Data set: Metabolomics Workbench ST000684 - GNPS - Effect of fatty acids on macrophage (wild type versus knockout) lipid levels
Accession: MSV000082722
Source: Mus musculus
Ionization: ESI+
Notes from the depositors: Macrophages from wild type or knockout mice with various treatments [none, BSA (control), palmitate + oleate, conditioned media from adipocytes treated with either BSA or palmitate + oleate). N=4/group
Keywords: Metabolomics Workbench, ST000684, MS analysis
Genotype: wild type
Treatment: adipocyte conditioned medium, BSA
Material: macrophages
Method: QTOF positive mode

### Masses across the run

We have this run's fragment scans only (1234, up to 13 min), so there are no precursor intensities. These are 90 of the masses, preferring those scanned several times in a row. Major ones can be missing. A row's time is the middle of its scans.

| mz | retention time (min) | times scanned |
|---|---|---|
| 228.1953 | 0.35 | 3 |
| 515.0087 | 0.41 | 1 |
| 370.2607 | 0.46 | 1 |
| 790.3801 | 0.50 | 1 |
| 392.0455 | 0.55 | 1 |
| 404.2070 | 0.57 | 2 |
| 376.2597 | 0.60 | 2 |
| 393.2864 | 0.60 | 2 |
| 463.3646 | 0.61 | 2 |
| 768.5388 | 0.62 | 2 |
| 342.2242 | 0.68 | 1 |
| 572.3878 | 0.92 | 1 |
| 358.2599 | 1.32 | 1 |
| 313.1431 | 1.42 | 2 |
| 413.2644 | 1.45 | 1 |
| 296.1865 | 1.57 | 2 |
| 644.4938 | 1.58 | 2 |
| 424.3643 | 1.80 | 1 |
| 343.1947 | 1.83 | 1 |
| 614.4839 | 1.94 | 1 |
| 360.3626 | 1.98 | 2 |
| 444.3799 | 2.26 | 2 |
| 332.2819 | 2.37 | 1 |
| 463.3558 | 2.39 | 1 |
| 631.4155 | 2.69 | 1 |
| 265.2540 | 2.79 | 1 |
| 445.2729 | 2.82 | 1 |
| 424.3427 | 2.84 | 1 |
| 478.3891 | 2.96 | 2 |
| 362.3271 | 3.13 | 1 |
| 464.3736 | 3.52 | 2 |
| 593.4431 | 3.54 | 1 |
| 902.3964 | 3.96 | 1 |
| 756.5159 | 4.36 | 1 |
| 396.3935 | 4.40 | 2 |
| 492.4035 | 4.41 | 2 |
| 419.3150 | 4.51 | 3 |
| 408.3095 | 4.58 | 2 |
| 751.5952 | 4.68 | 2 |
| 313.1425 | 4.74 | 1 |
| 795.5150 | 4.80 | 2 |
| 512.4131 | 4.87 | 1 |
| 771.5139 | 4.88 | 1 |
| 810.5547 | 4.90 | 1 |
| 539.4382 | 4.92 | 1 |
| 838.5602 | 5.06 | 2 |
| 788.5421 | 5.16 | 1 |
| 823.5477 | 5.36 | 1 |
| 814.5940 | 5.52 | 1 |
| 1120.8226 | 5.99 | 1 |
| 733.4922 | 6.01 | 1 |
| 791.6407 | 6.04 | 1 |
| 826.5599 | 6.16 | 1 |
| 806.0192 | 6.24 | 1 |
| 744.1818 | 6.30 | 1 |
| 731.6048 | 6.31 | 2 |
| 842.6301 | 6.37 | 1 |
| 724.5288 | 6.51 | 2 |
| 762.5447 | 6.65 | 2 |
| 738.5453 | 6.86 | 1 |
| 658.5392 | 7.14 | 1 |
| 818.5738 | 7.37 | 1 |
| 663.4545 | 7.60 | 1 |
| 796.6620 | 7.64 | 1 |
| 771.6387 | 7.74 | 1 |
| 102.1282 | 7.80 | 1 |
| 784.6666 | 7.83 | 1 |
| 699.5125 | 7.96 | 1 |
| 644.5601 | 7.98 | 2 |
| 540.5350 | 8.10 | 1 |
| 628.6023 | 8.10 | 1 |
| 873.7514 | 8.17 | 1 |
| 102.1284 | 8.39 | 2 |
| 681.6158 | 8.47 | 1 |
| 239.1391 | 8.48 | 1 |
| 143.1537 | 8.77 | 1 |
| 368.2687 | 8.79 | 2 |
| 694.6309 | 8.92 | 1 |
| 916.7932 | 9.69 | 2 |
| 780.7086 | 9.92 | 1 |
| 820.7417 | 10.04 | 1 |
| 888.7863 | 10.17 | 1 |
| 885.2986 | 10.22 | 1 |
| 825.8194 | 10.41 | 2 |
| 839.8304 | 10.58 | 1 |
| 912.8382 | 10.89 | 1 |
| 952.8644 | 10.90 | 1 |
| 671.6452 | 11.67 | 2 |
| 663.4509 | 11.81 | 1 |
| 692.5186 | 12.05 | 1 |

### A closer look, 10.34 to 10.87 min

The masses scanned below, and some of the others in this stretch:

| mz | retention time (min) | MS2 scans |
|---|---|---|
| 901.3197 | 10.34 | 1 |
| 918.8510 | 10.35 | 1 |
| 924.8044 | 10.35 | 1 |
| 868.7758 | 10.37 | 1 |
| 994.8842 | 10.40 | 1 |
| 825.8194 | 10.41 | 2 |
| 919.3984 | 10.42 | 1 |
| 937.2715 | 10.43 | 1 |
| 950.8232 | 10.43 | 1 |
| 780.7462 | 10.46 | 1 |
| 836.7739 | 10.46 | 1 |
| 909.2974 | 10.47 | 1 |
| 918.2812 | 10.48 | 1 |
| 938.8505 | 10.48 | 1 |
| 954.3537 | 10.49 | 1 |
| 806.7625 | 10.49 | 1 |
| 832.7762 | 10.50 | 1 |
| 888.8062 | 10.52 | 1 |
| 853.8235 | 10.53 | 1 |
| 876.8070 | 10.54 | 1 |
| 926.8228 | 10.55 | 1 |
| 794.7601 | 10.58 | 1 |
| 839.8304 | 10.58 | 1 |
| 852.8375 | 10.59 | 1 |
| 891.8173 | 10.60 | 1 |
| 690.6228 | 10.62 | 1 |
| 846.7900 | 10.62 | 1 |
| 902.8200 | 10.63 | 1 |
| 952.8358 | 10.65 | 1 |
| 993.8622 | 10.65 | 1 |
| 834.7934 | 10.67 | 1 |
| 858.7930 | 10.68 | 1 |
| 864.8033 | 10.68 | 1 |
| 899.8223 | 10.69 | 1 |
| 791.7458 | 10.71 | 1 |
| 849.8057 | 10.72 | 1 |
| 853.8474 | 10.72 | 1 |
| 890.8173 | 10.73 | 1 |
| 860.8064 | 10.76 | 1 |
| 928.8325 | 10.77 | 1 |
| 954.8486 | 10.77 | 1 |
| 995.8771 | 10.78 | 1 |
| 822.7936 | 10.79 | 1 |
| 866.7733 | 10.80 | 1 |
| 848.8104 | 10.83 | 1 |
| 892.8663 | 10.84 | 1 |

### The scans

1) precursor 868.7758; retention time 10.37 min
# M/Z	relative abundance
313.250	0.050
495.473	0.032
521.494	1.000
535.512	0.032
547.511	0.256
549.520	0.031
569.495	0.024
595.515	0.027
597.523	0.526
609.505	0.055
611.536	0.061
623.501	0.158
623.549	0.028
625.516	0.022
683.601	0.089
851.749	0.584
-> Tentative composition C56H102NO5+. This ion alone may not settle the call. Confidence 0.64.
Assigned peaks: 851.749: C56H99O5+ loss of NH3; 683.601: C45H79O4+; 611.536: C41H71O3+; 597.523: C40H69O3+; 521.494: C34H65O3+; 313.250: C22H33O+

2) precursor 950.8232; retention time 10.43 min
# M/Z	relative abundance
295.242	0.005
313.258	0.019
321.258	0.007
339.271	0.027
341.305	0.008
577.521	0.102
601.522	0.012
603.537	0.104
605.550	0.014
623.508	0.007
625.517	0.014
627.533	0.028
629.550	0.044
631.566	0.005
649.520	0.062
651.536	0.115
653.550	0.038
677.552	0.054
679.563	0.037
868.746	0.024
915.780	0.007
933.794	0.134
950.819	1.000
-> Ion formula C61H108NO6+; adduct and structure open. Confidence 1.00. Likely class: Glycerolipids.
Assigned peaks: 950.819: C61H108NO6+ precursor; 933.794: C61H105O6+ loss of NH3; 915.780: C61H103O5+ loss of H2O + NH3; 868.746: C56H100O6+•; 679.563: C45H75O4+; 677.552: C45H73O4+; 653.550: C43H73O4+; 651.536: C43H71O4+; 649.520: C43H69O4+; 631.566: C41H75O4+; 629.550: C41H73O4+; 627.533: C41H71O4+; 625.517: C41H69O4+; 605.550: C39H73O4+; 341.305: C21H41O3+; 321.258: C24H33+

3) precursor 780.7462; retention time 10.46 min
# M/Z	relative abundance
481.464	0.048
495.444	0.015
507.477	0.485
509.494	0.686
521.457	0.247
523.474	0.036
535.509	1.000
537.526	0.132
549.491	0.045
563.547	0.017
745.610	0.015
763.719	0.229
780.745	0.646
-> Likely formula C49H94O5 ([M+NH4]+, ion C49H98NO5+). Confidence 0.99. Likely class: Glycerolipids.
Assigned peaks: 780.745: C49H98NO5+ precursor; 763.719: C49H95O5+ loss of NH3; 537.526: C35H69O3+; 535.509: C35H67O3+; 509.494: C33H65O3+; 507.477: C33H63O3+; 481.464: C31H61O3+

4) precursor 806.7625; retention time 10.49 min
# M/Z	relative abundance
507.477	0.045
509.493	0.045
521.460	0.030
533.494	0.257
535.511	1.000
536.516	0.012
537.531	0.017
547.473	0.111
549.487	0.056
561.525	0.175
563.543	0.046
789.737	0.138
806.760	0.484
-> Tentative composition C51H100NO5+.
Assigned peaks: 806.760: C51H100NO5+ precursor; 789.737: C51H97O5+ loss of NH3; 563.543: C37H71O3+; 561.525: C37H69O3+; 549.487: C35H65O4+; 535.511: C35H67O3+; 533.494: C35H65O3+; 509.493: C33H65O3+; 507.477: C33H63O3+

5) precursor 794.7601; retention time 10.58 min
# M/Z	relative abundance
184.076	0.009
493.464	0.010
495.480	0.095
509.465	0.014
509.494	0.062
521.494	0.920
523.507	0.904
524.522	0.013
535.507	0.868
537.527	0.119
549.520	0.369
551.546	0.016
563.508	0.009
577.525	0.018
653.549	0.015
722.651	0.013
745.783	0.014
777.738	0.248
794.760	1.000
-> Likely formula C50H96O5 ([M+NH4]+, ion C50H100NO5+). Confidence 0.98. Likely class: Glycerolipids.
Assigned peaks: 794.760: C50H100NO5+ precursor; 777.738: C50H97O5+ loss of NH3; 549.520: C36H69O3+; 537.527: C35H69O3+; 535.507: C35H67O3+; 523.507: C34H67O3+; 521.494: C34H65O3+; 509.494: C33H65O3+; 495.480: C32H63O3+

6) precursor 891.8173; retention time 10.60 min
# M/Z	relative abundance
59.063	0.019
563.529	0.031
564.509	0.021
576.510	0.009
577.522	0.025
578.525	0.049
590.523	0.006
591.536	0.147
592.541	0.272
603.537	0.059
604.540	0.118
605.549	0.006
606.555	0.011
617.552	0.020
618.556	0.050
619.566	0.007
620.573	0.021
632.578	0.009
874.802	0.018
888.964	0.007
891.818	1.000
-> Level 4: C55H103NO6 | [M+NH4]+.
Assigned peaks: 891.818: C55H107N2O6+ precursor; 617.552: C40H73O4+; 603.537: C39H71O4+; 591.536: C38H71O4+; 577.522: C37H69O4+

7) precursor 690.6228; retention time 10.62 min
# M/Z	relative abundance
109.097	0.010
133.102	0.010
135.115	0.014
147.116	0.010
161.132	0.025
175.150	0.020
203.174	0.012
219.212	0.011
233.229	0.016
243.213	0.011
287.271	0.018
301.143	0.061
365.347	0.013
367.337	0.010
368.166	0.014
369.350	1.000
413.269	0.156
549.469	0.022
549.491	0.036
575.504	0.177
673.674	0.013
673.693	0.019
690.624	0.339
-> Lipid: CE 20:4 (C47H76O2, [M+NH4]+). The chain is known only by its carbons and double bonds.
Assigned peaks: 690.624: C47H80NO2+ precursor; 575.504: C40H65NO+•; 369.350: C27H45+

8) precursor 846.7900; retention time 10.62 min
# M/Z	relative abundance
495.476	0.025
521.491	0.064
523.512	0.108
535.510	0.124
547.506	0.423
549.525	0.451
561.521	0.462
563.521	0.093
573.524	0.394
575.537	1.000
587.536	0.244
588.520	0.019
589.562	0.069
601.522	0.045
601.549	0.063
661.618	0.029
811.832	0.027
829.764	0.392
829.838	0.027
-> Tentative composition C54H104NO5+.
Assigned peaks: 829.764: C54H101O5+ loss of NH3; 587.536: C39H71O3+; 575.537: C38H71O3+; 573.524: C38H69O3+; 561.521: C37H69O3+; 549.525: C36H69O3+; 547.506: C36H67O3+; 535.510: C35H67O3+; 521.491: C34H65O3+

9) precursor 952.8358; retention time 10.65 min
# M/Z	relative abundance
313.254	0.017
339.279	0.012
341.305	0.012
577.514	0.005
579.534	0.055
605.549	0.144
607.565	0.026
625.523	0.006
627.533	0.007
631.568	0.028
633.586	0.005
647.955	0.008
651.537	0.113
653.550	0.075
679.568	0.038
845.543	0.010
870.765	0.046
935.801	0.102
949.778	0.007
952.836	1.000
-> Ion formula C61H110NO6+; adduct and structure open. Confidence 0.99. Likely class: Glycerolipids.
Assigned peaks: 952.836: C61H110NO6+ precursor; 935.801: C61H107O6+ loss of NH3; 870.765: C59H100NO3+; 679.568: C45H75O4+; 653.550: C43H73O4+; 651.537: C43H71O4+; 631.568: C41H75O4+; 627.533: C41H71O4+; 625.523: C41H69O4+; 607.565: C39H75O4+; 605.549: C39H73O4+; 579.534: C37H71O4+; 341.305: C21H41O3+; 313.254: C22H33O+

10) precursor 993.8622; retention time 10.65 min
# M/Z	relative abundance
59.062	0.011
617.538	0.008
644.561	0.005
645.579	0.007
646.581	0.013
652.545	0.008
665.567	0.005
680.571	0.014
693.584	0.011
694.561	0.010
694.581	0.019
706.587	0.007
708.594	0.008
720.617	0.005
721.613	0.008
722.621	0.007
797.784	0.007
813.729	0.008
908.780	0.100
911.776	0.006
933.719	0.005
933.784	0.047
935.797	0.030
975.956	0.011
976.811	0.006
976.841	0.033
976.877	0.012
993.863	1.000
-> Ion formula C63H113N2O6+; adduct and structure open. This ion alone may not settle the call. Confidence 0.95.
Assigned peaks: 993.863: C63H113N2O6+ precursor; 935.797: C60H105NO6+•; 933.784: C61H105O6+ loss of C2H8N2; 911.776: C57H103N2O6+ loss of C6H10; 908.780: C62H102NO3+; 813.729: C53H97O5+; 720.617: C44H82NO6+; 708.594: C46H78NO4+; 694.581: C45H76NO4+; 694.561: C44H74N2O4+•; 693.584: C46H77O4+; 665.567: C41H77O6+; 644.561: C41H74NO4+; 617.538: C42H69N2O+

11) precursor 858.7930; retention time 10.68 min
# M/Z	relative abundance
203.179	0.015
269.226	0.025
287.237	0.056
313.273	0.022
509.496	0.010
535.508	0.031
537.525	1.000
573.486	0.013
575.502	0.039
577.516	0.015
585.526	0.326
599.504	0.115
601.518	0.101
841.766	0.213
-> Tentative composition C55H104NO5+.
Assigned peaks: 841.766: C55H101O5+ loss of NH3; 601.518: C39H69O4+; 585.526: C39H69O3+; 537.525: C35H69O3+; 287.237: C20H31O+

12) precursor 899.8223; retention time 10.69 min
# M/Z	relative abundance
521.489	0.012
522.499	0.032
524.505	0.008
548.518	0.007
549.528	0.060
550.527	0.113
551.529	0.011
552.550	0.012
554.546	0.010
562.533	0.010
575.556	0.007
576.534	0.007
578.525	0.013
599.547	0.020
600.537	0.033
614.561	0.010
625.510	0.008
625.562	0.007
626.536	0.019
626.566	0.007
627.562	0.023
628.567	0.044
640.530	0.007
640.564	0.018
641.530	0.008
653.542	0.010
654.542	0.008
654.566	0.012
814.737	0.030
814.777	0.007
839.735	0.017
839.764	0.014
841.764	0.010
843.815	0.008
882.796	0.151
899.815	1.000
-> Tentative composition C57H107N2O5+. This ion alone may not settle the call. Confidence 0.85.
Assigned peaks: 899.815: C57H107N2O5+ precursor; 882.796: C57H104NO5+ loss of NH3; 843.815: C56H107O4+ loss of CN2O; 841.764: C55H101O5+ loss of C2H6N2; 839.764: C54H99N2O4+ loss of C3H8O; 839.735: C54H97NO5+•; 814.737: C56H96NO2+; 640.564: C42H74NO3+; 628.567: C41H74NO3+; 627.562: C37H75N2O5+; 626.536: C40H70N2O3+•; 600.537: C39H70NO3+; 576.534: C37H70NO3+; 554.546: C35H72NO3+; 552.550: C39H70N+; 549.528: C39H67N+•; 521.489: C34H65O3+

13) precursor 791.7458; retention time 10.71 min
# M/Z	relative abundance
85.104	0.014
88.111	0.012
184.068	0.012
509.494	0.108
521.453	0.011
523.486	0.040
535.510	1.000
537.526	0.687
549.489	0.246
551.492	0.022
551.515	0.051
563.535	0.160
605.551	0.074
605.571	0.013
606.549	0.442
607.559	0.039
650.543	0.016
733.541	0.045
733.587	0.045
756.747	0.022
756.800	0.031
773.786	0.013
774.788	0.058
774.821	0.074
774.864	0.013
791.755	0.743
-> Likely formula C51H98O5 ([M+H]+, ion C51H99O5+). Confidence 0.96. Likely class: Glycerolipids.
Assigned peaks: 791.755: C51H99O5+ precursor; 605.551: C39H73O4+; 563.535: C37H71O3+; 549.489: C35H65O4+; 537.526: C35H69O3+; 535.510: C35H67O3+; 509.494: C33H65O3+

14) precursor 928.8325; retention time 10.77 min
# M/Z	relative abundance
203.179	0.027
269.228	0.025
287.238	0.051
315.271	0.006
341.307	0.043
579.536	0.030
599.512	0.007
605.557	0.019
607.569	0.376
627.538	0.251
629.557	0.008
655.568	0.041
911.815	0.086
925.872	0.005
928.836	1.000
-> Ion formula C59H110NO6+; adduct and structure open. Confidence 0.99. Likely class: Glycerolipids.
Assigned peaks: 928.836: C59H110NO6+ precursor; 655.568: C43H75O4+; 627.538: C41H71O4+; 579.536: C37H71O4+; 287.238: C20H31O+; 269.228: C20H29+; 203.179: C15H23+

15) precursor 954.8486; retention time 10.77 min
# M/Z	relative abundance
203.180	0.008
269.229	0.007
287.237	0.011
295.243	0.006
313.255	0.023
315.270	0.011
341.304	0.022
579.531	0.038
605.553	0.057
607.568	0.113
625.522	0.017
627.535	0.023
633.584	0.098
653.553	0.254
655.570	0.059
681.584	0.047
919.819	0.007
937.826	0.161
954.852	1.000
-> Ion formula C61H112NO6+; adduct and structure open. Confidence 1.00. Likely class: Glycerolipids.
Assigned peaks: 954.852: C61H112NO6+ precursor; 937.826: C61H109O6+ loss of NH3; 681.584: C45H77O4+; 655.570: C43H75O4+; 653.553: C43H73O4+; 627.535: C41H71O4+; 625.522: C41H69O4+; 607.568: C39H75O4+; 579.531: C37H71O4+; 341.304: C21H41O3+; 315.270: C22H35O+; 287.237: C20H31O+

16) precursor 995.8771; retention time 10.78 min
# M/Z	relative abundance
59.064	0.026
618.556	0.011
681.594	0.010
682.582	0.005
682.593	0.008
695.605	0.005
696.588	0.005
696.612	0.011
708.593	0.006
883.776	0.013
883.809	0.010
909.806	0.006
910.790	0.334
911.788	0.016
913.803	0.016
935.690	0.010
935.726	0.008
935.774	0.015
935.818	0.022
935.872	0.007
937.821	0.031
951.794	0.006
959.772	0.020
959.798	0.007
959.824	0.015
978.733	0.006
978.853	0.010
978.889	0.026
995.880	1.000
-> Ion formula C63H115N2O6+; adduct and structure open. This ion alone may not settle the call. Confidence 0.96.
Assigned peaks: 995.880: C63H115N2O6+ precursor; 937.821: C61H109O6+ loss of C2H6N2; 935.818: C60H107N2O5+ loss of C3H8O; 910.790: C58H104NO6+ loss of C5H11N

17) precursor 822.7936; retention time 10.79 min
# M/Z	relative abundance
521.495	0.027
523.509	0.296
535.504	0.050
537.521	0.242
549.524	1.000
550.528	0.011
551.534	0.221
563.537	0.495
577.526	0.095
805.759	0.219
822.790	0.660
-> Tentative composition C52H104NO5+.
Assigned peaks: 822.790: C52H104NO5+ precursor; 805.759: C52H101O5+ loss of NH3; 563.537: C37H71O3+; 549.524: C36H69O3+; 537.521: C35H69O3+; 535.504: C35H67O3+; 523.509: C34H67O3+

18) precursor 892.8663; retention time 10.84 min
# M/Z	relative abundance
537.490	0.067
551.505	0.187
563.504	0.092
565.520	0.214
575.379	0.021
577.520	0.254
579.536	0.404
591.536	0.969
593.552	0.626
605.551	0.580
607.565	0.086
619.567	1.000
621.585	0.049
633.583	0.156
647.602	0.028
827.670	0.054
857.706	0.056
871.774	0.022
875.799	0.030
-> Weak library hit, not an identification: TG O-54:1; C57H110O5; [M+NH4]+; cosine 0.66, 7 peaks.

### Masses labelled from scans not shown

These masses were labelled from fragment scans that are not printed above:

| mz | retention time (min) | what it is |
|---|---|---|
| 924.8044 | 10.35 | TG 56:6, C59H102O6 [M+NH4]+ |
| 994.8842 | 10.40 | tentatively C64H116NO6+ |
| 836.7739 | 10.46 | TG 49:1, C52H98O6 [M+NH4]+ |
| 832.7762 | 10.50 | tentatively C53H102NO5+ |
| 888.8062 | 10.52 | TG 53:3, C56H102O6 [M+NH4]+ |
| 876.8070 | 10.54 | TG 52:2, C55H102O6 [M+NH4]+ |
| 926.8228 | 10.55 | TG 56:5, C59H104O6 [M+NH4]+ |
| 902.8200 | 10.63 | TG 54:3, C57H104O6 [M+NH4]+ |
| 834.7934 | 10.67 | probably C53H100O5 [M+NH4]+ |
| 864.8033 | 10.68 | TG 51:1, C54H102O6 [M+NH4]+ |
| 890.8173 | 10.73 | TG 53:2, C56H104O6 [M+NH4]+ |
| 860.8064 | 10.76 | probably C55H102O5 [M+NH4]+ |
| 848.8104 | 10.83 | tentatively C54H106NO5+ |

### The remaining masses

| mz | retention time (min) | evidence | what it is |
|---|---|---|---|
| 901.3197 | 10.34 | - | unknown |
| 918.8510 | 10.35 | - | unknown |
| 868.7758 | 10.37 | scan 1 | tentatively C56H102NO5+ |
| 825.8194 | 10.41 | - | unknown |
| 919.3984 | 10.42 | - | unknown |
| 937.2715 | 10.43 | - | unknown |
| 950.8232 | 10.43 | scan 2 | C61H108NO6+ |
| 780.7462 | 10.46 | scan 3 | probably C49H94O5 [M+NH4]+ |
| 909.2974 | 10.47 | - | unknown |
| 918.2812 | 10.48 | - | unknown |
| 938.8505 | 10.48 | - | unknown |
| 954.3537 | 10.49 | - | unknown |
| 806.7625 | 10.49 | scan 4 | tentatively C51H100NO5+ |
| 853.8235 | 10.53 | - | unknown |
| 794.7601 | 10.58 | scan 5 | probably C50H96O5 [M+NH4]+ |
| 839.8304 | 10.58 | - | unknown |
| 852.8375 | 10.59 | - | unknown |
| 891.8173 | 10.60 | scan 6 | probably C55H103NO6 [M+NH4]+ |
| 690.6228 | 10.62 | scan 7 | CE 20:4, C47H76O2 [M+NH4]+ |
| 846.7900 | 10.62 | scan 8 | tentatively C54H104NO5+ |
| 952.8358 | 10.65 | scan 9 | C61H110NO6+ |
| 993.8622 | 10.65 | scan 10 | probably C63H113N2O6+ |
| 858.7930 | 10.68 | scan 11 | tentatively C55H104NO5+ |
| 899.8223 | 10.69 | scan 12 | tentatively C57H107N2O5+ |
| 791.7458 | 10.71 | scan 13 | probably C51H98O5 [M+H]+ |
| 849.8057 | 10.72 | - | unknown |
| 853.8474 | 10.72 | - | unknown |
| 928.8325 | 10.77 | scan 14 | C59H110NO6+ |
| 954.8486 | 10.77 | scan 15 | C61H112NO6+ |
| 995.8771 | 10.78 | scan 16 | probably C63H115N2O6+ |
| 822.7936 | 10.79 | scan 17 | tentatively C52H104NO5+ |
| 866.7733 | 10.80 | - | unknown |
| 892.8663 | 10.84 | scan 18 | unknown |